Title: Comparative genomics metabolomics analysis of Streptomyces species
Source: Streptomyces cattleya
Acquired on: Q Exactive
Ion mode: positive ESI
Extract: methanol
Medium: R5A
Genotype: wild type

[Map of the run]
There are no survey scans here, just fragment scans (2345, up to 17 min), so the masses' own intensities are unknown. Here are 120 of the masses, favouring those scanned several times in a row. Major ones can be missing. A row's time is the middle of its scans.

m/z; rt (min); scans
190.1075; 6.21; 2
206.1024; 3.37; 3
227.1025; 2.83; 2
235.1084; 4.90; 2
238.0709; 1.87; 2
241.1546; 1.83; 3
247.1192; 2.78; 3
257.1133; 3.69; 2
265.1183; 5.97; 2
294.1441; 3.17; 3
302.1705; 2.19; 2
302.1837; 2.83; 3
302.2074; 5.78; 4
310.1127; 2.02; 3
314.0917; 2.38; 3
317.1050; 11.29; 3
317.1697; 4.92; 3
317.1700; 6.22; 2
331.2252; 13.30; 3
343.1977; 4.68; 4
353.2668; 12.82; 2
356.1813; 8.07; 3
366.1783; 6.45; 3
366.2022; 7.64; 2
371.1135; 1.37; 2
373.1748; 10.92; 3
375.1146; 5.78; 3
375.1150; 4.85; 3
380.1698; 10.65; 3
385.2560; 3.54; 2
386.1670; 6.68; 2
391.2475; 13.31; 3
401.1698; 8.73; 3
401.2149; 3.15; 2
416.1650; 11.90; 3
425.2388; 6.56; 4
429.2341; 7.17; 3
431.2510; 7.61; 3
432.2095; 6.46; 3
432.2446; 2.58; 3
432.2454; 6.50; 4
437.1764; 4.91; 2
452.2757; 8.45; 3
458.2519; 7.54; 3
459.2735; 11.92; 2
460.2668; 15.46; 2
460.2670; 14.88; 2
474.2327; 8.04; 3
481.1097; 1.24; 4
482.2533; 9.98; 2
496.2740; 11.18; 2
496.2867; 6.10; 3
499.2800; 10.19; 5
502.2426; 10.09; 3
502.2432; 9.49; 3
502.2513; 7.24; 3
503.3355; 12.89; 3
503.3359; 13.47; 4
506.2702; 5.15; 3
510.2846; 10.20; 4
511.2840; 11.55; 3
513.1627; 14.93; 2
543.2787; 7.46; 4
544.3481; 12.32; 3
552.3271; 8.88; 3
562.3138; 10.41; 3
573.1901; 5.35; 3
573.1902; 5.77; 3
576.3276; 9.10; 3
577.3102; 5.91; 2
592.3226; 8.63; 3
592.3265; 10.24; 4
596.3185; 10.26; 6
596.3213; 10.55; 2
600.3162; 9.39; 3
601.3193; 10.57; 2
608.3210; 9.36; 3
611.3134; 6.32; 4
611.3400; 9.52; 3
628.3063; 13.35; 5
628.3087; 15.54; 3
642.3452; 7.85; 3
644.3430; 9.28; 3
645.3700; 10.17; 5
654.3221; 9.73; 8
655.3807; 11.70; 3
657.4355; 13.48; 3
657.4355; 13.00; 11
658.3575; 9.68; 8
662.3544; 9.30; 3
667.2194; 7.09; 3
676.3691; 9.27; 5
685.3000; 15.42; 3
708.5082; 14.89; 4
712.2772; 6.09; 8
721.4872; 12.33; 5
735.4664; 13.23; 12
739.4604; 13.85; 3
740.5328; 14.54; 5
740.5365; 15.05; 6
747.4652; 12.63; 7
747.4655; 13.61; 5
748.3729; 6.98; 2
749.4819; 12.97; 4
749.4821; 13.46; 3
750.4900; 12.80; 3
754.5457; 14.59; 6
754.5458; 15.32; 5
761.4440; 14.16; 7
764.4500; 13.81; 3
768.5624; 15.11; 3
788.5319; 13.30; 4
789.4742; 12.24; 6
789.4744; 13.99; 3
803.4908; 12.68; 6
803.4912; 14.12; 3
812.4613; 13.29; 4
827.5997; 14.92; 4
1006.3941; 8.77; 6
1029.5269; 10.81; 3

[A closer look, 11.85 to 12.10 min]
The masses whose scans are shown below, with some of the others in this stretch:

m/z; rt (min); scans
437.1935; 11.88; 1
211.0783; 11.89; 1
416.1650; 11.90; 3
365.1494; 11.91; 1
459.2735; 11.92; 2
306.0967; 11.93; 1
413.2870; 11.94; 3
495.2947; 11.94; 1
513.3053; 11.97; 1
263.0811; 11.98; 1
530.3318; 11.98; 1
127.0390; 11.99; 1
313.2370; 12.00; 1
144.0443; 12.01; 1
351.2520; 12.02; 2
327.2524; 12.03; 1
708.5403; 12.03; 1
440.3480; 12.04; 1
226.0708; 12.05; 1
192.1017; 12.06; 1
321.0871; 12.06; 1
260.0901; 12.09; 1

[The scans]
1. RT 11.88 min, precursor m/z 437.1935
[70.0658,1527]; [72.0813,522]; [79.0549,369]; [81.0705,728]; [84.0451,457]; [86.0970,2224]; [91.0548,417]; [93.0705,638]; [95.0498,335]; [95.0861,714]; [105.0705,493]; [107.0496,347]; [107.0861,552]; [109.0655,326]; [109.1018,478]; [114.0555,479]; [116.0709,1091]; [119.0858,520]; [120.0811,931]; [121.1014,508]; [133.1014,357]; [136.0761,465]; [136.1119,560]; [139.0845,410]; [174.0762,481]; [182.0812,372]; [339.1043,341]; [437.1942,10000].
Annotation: Small ions: 174.0762 C7H12NO4+, 136.1119 C9H14N+, 136.0761 C8H10NO+, 133.1014 C10H13+, 121.1014 C9H13+, 120.0811 C8H10N+, 119.0858 C9H11+, 116.0709 C5H10NO2+, 114.0555 C5H8NO2+, 109.1018 C8H13+, 107.0861 C8H11+, 107.0496 C7H7O+, 105.0705 C8H9+, 95.0861 C7H11+, 95.0498 C6H7O+, 93.0705 C7H9+, 91.0548 C7H7+, 86.0970 C5H12N+, 72.0813 C4H10N+. Commonly read as 136.0761 (tyrosine immonium), 120.0811 (phenylalanine immonium), 91.0548 (benzyl or tropylium), though other structures fit. Formula: undetermined. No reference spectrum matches.

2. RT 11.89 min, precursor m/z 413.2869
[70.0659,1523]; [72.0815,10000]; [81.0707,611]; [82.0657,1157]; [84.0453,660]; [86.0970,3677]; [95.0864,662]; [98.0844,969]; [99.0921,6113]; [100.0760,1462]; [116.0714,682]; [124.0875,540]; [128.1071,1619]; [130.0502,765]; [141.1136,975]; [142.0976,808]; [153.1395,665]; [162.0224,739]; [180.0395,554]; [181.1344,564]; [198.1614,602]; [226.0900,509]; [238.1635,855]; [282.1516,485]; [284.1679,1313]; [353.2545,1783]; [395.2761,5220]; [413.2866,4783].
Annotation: Likely Leupeptin analogue LVR (or VLR), CC(=O)NC(CC(C)C)C(=O)NC(C(=O)NC(C=O)CCCN=C(N)N)C(C)C or a close isomer (C19H36N6O4, [M+H]+). (p = 0.70).
Assigned peaks: 413.2866 C19H37N6O4+ (precursor); 395.2761 C19H35N6O3+ loss of H2O; 353.2545 C18H33N4O3+ loss of CH4N2O; 181.1344 C10H17N2O+; 153.1395 C9H17N2+; 142.0976 C6H12N3O+; 141.1136 C6H13N4+; 130.0502 C5H8NO3+; 128.1071 C7H14NO+; 124.0875 C6H10N3+; 116.0714 C5H10NO2+; 100.0760 C5H10NO+; 99.0921 C5H11N2+; 95.0864 C7H11+; 86.0970 C5H12N+; 84.0453 C4H6NO+; 82.0657 C5H8N+; 81.0707 C6H9+; 72.0815 C4H10N+; 70.0659 C4H8N+

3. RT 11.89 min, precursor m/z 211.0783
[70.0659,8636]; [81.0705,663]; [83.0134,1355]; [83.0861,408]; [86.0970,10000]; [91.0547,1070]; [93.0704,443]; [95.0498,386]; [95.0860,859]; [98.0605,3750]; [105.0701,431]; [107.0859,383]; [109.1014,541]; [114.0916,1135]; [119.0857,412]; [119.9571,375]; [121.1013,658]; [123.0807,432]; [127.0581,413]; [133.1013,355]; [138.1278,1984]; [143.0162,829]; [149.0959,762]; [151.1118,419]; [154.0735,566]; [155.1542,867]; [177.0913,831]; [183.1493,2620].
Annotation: Small ions: 149.0959 C10H13O+, 121.1013 C9H13+, 109.1014 C8H13+, 95.0860 C7H11+, 91.0547 C7H7+, 81.0705 C6H9+. Formula: undetermined. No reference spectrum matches.

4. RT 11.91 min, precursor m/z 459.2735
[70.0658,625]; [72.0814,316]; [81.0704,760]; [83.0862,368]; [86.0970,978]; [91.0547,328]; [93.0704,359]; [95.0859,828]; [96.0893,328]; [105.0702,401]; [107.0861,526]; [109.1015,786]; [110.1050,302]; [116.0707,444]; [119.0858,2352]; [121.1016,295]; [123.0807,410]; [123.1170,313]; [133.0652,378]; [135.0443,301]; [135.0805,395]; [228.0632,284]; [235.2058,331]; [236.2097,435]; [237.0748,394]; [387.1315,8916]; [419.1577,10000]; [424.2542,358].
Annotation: Tentative composition C27H39O6+. The call may need more than this one scan. Much of the strong signal is not assigned to this ion.

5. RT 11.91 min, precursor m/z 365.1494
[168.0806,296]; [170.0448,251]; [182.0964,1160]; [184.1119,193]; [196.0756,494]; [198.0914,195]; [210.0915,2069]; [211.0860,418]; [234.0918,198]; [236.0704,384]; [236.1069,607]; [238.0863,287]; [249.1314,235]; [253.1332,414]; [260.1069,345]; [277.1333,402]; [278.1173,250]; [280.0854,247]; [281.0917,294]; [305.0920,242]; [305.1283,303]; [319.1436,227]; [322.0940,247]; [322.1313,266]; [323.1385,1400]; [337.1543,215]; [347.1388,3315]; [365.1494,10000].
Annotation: Likely formula C21H20N2O4 ([M+H]+, ion C21H21N2O4+). (p = 0.88).
Assigned peaks: 365.1494 C21H21N2O4+ (precursor); 347.1388 C21H19N2O3+ loss of H2O; 337.1543 C20H21N2O3+ loss of CO; 305.1283 C19H17N2O2+ loss of C2H4O2; 305.0920 C18H13N2O3+ loss of C3H8O; 281.0917 C16H13N2O3+ loss of C5H8O; 278.1173 C18H16NO2+ loss of C3H5NO2; 277.1333 C18H17N2O+ loss of C3H4O3; 260.1069 C18H14NO+; 253.1332 C16H17N2O+; 238.0863 C15H12NO2+; 236.1069 C16H14NO+; 236.0704 C15H10NO2+; 234.0918 C16H12NO+; 211.0860 C13H11N2O+; 210.0915 C14H12NO+; 198.0914 C13H12NO+; 196.0756 C13H10NO+; 184.1119 C13H14N+; 182.0964 C13H12N+; 170.0448 C7H8NO4+; 168.0806 C12H10N+

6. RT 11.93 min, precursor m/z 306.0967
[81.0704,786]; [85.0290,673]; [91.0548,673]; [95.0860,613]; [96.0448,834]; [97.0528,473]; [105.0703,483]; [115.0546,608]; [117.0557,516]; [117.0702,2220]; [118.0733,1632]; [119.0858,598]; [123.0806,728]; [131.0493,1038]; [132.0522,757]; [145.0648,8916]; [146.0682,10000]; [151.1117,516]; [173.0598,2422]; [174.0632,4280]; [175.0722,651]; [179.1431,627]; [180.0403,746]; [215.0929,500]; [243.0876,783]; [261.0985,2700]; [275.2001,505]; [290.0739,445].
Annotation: Tentative composition C15H16NO6+. This scan alone may not settle the call.

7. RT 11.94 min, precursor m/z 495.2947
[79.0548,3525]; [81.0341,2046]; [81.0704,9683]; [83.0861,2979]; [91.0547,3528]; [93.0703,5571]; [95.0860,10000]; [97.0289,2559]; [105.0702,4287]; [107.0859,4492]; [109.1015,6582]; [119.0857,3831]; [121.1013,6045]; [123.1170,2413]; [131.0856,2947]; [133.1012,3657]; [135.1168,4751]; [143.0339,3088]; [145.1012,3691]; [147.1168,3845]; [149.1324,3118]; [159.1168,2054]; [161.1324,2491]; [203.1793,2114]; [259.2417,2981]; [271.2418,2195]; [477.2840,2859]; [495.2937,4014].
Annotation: Tentative composition C27H43O8+. (p = 0.75).
Assigned peaks: 495.2937 C27H43O8+ (precursor); 271.2418 C20H31+; 259.2417 C19H31+; 203.1793 C15H23+; 161.1324 C12H17+; 159.1168 C12H15+; 149.1324 C11H17+; 147.1168 C11H15+; 145.1012 C11H13+; 143.0339 C6H7O4+; 135.1168 C10H15+; 133.1012 C10H13+; 131.0856 C10H11+; 123.1170 C9H15+; 121.1013 C9H13+; 119.0857 C9H11+; 109.1015 C8H13+; 107.0859 C8H11+; 105.0702 C8H9+; 97.0289 C5H5O2+; 95.0860 C7H11+; 93.0703 C7H9+; 91.0547 C7H7+; 83.0861 C6H11+; 81.0704 C6H9+; 81.0341 C5H5O+; 79.0548 C6H7+

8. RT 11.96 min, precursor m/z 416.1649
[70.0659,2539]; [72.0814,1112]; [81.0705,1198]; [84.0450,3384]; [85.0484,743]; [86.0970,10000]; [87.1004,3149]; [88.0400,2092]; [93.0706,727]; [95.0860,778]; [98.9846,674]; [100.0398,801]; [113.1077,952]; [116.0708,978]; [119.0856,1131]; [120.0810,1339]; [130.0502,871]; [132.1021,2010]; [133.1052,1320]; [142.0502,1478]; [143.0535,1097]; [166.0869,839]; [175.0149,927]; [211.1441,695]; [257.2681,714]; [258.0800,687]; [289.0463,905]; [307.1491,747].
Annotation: Small ions: 166.0869 C9H12NO2+, 142.0502 C6H8NO3+, 132.1021 C6H14NO2+, 130.0502 C5H8NO3+, 120.0810 C8H10N+, 119.0856 C9H11+, 116.0708 C5H10NO2+, 113.1077 C6H13N2+, 100.0398 C4H6NO2+, 95.0860 C7H11+, 86.0970 C5H12N+, 84.0450 C4H6NO+. Commonly read as 86.0970 (leucine or isoleucine immonium), 84.0450 (glutamate or glutamine fragment), though other structures fit. Formula: undetermined. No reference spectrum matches.

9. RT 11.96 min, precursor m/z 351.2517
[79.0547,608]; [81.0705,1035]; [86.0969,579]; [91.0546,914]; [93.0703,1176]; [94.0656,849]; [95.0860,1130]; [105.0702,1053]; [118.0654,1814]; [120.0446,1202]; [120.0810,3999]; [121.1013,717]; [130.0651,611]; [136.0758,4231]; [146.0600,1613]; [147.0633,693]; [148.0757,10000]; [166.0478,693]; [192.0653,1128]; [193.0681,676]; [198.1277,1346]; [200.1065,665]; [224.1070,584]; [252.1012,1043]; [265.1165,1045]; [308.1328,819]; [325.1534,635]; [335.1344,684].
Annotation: Small ions: 146.0600 C9H8NO+, 136.0758 C8H10NO+, 130.0651 C9H8N+, 121.1013 C9H13+, 120.0810 C8H10N+, 118.0654 C8H8N+, 105.0702 C8H9+, 95.0860 C7H11+, 94.0656 C6H8N+, 93.0703 C7H9+, 91.0546 C7H7+, 86.0969 C5H12N+, 81.0705 C6H9+, 79.0547 C6H7+. Commonly read as 136.0758 (tyrosine immonium), 120.0810 (phenylalanine immonium), though other structures fit. Formula: undetermined. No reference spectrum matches.

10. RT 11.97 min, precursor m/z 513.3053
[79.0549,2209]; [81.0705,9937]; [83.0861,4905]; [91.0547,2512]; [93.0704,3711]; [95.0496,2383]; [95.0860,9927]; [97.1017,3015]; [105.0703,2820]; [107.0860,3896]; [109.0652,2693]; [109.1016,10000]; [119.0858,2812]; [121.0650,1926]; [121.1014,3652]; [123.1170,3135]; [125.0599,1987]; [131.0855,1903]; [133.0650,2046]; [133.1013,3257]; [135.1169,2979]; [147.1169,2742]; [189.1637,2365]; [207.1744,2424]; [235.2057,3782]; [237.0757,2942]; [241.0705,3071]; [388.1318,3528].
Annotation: Tentative composition C27H45O9+. (p = 0.60).
Assigned peaks: 241.0705 C11H13O6+; 237.0757 C12H13O5+; 235.2057 C16H27O+; 207.1744 C14H23O+; 189.1637 C14H21+; 147.1169 C11H15+; 135.1169 C10H15+; 133.1013 C10H13+; 133.0650 C9H9O+; 131.0855 C10H11+; 125.0599 C7H9O2+; 123.1170 C9H15+; 121.1014 C9H13+; 121.0650 C8H9O+; 119.0858 C9H11+; 109.1016 C8H13+; 109.0652 C7H9O+; 107.0860 C8H11+; 105.0703 C8H9+; 97.1017 C7H13+; 95.0860 C7H11+; 95.0496 C6H7O+; 93.0704 C7H9+; 91.0547 C7H7+; 83.0861 C6H11+; 81.0705 C6H9+; 79.0549 C6H7+

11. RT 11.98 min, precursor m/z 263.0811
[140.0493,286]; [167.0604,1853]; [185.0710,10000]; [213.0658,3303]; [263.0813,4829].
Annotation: Ion formula C16H11N2O2+; adduct and structure open.

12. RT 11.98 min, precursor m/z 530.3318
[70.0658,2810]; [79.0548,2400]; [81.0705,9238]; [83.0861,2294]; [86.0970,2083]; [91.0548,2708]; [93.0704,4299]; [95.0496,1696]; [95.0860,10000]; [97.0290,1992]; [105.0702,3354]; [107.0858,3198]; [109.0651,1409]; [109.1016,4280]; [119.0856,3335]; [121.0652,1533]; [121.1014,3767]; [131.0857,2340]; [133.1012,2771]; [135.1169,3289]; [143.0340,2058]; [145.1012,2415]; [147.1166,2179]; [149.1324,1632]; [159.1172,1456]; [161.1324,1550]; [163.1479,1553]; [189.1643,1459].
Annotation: Tentative composition C27H48NO9+. (p = 0.62).
Assigned peaks: 189.1643 C14H21+; 163.1479 C12H19+; 161.1324 C12H17+; 159.1172 C12H15+; 149.1324 C11H17+; 147.1166 C11H15+; 145.1012 C11H13+; 143.0340 C6H7O4+; 135.1169 C10H15+; 133.1012 C10H13+; 131.0857 C10H11+; 121.1014 C9H13+; 121.0652 C8H9O+; 119.0856 C9H11+; 109.1016 C8H13+; 109.0651 C7H9O+; 107.0858 C8H11+; 105.0702 C8H9+; 97.0290 C5H5O2+; 95.0860 C7H11+; 95.0496 C6H7O+; 93.0704 C7H9+; 91.0548 C7H7+; 86.0970 C5H12N+; 83.0861 C6H11+; 81.0705 C6H9+; 79.0548 C6H7+; 70.0658 C4H8N+

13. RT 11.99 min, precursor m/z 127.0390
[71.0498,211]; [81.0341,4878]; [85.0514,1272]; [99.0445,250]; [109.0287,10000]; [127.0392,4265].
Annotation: Ion formula C6H7O3+; adduct and structure open. (p = 1.00).
Assigned peaks: 127.0392 C6H7O3+ (precursor); 109.0287 C6H5O2+ loss of H2O; 81.0341 C5H5O+ loss of CH2O2

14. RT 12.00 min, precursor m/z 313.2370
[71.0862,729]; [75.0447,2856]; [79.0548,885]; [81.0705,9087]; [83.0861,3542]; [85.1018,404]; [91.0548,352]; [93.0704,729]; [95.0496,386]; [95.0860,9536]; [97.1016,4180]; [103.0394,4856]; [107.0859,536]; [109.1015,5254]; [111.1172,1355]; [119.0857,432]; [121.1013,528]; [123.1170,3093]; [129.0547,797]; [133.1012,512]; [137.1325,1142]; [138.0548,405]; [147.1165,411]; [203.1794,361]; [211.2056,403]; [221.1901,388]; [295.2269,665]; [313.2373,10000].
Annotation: Ion formula C18H33O4+; adduct and structure open. (p = 1.00).
Assigned peaks: 313.2373 C18H33O4+ (precursor); 295.2269 C18H31O3+ loss of H2O; 221.1901 C15H25O+ loss of C3H8O3; 211.2056 C14H27O+; 147.1165 C11H15+; 137.1325 C10H17+; 133.1012 C10H13+; 129.0547 C6H9O3+; 123.1170 C9H15+; 121.1013 C9H13+; 119.0857 C9H11+; 111.1172 C8H15+; 109.1015 C8H13+; 107.0859 C8H11+; 103.0394 C4H7O3+; 97.1016 C7H13+; 95.0860 C7H11+; 95.0496 C6H7O+; 93.0704 C7H9+; 85.1018 C6H13+; 83.0861 C6H11+; 81.0705 C6H9+; 79.0548 C6H7+; 75.0447 C3H7O2+; 71.0862 C5H11+

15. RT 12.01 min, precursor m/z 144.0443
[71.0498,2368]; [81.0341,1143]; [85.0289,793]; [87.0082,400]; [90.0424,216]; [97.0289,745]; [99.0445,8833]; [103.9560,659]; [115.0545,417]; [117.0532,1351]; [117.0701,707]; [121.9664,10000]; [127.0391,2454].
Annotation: Small ions: 81.0341 C5H5O+. Formula: undetermined. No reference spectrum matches.

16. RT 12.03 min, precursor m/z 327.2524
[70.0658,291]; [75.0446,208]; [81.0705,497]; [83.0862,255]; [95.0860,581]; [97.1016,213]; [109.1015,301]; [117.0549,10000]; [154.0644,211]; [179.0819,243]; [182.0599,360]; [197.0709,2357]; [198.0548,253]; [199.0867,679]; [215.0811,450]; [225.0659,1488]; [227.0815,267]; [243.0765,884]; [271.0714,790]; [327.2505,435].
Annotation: Tentative composition C19H35O4+. (p = 0.58).
Assigned peaks: 327.2505 C19H35O4+ (precursor); 117.0549 C5H9O3+; 95.0860 C7H11+; 81.0705 C6H9+

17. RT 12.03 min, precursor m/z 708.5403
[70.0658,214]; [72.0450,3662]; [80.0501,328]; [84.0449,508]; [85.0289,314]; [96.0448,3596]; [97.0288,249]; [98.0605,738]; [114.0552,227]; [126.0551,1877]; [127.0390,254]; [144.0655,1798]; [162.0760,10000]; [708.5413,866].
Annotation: Ion formula C41H74NO8+; adduct and structure open. (p = 1.00). Class: Prenol lipids.
Assigned peaks: 708.5413 C41H74NO8+ (precursor); 162.0760 C6H12NO4+; 144.0655 C6H10NO3+; 126.0551 C6H8NO2+; 98.0605 C5H8NO+; 96.0448 C5H6NO+; 84.0449 C4H6NO+; 72.0450 C3H6NO+

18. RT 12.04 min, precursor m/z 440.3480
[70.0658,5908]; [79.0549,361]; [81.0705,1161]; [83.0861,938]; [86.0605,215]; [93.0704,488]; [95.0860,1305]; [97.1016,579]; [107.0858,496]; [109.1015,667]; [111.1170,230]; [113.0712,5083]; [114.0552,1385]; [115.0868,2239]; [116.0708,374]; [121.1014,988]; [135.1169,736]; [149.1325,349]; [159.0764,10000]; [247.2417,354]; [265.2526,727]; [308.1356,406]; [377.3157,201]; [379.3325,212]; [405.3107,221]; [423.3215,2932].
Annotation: A weak lead: FA 18:1 amide of citrulline, C24H45N3O4, [M+H]+. (p = 0.80).
Assigned peaks: 423.3215 C24H43N2O4+ loss of NH3; 265.2526 C18H33O+; 159.0764 C6H11N2O3+; 135.1169 C10H15+; 121.1014 C9H13+; 115.0868 C5H11N2O+; 114.0552 C5H8NO2+; 113.0712 C5H9N2O+; 109.1015 C8H13+; 107.0858 C8H11+; 97.1016 C7H13+; 95.0860 C7H11+; 93.0704 C7H9+; 83.0861 C6H11+; 81.0705 C6H9+; 70.0658 C4H8N+

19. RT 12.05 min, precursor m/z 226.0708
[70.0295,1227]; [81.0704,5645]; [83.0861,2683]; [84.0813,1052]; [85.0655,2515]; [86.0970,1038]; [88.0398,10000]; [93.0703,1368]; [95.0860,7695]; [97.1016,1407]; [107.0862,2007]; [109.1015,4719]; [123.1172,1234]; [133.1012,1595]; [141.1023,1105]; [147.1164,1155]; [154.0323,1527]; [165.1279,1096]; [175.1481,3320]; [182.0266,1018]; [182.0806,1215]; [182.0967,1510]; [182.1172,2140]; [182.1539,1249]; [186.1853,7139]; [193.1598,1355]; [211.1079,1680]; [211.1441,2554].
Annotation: Losses from the precursor: CO2 to 182.0806. Small ions: 95.0860 C7H11+, 93.0703 C7H9+, 88.0398 C3H6NO2+, 86.0970 C5H12N+, 84.0813 C5H10N+, 83.0861 C6H11+, 81.0704 C6H9+. Formula: undetermined. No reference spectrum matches.

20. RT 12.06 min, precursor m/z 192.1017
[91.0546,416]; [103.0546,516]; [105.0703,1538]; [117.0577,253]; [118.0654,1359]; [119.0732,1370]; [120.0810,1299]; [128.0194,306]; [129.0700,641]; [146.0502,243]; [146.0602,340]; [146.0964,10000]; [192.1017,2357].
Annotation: Likely 2-[(2-hydroxy-2-phenylethyl)amino]propanoic acid, CC(NCC(O)c1ccccc1)C(=O)O or a close isomer (C11H15NO3, [M+H-H2O]+). (p = 0.77).
Assigned peaks: 192.1017 C11H14NO2+ (precursor); 146.0964 C10H12N+ loss of CH2O2; 129.0700 C10H9+ loss of CH5NO2; 120.0810 C8H10N+ loss of C3H4O2; 119.0732 C8H9N+•; 118.0654 C8H8N+ loss of C3H6O2; 105.0703 C8H9+ loss of C3H5NO2; 103.0546 C8H7+ loss of C3H7NO2; 91.0546 C7H7+
Ranked candidates: 2-[(2-hydroxy-2-phenylethyl)amino]propanoic acid, CC(NCC(O)c1ccccc1)C(=O)O as [M+H-H2O]+ 31%; 2-[[(E)-2-phenylethenyl]amino]propanoic acid, CC(NC=Cc1ccccc1)C(=O)O as [M+H]+ 8%; 2-(1,3-dihydroisoindol-2-yl)propanoic acid, CC(C(=O)O)N1Cc2ccccc2C1 as [M+H]+ 4%; something else 57%

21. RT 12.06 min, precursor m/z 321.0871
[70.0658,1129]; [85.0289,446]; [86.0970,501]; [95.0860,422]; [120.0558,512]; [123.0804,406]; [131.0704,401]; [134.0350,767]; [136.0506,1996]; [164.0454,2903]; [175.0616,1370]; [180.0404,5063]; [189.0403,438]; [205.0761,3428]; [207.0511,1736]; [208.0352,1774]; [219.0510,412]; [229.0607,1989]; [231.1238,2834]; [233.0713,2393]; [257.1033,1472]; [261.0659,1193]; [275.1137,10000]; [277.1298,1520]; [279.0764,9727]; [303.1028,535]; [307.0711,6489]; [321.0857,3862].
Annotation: Losses from the precursor: C2H2O to 279.0764, C2H4O2 to 261.0659. Small ions: 164.0454 C7H6N3O2+, 120.0558 C6H6N3+, 86.0970 C5H12N+. Formula: undetermined. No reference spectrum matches.

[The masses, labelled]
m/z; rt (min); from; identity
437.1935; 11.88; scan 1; unlabelled
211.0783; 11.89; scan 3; unlabelled
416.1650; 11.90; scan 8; unlabelled
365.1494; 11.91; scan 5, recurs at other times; probably C21H20N2O4 [M+H]+ (perhaps background, or a peak's tail)
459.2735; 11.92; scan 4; tentatively C27H39O6+ (the spectrum may be mixed)
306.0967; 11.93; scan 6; tentatively C15H16NO6+
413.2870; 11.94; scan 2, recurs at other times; likely Leupeptin analogue LVR (or VLR) or an isomer, C19H36N6O4 [M+H]+ (perhaps background, or a peak's tail)
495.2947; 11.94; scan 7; tentatively C27H43O8+
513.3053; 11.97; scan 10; tentatively C27H45O9+
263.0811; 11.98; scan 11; probably C16H11N2O2+
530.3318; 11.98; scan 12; tentatively C27H48NO9+
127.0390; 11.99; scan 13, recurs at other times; C6H7O3+ (perhaps background, or a peak's tail)
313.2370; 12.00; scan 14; C18H33O4+
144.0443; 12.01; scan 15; unlabelled
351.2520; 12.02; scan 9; unlabelled
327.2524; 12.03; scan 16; tentatively C19H35O4+
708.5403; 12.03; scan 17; C41H74NO8+
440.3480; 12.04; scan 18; tentatively FA 18:1 amide of citrulline, C24H45N3O4 [M+H]+
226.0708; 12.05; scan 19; unlabelled
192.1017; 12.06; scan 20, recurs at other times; likely 2-[(2-hydroxy-2-phenylethyl)amino]propanoic acid or an isomer, C11H15NO3 [M+H-H2O]+ (perhaps background, or a peak's tail)
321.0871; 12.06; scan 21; unlabelled
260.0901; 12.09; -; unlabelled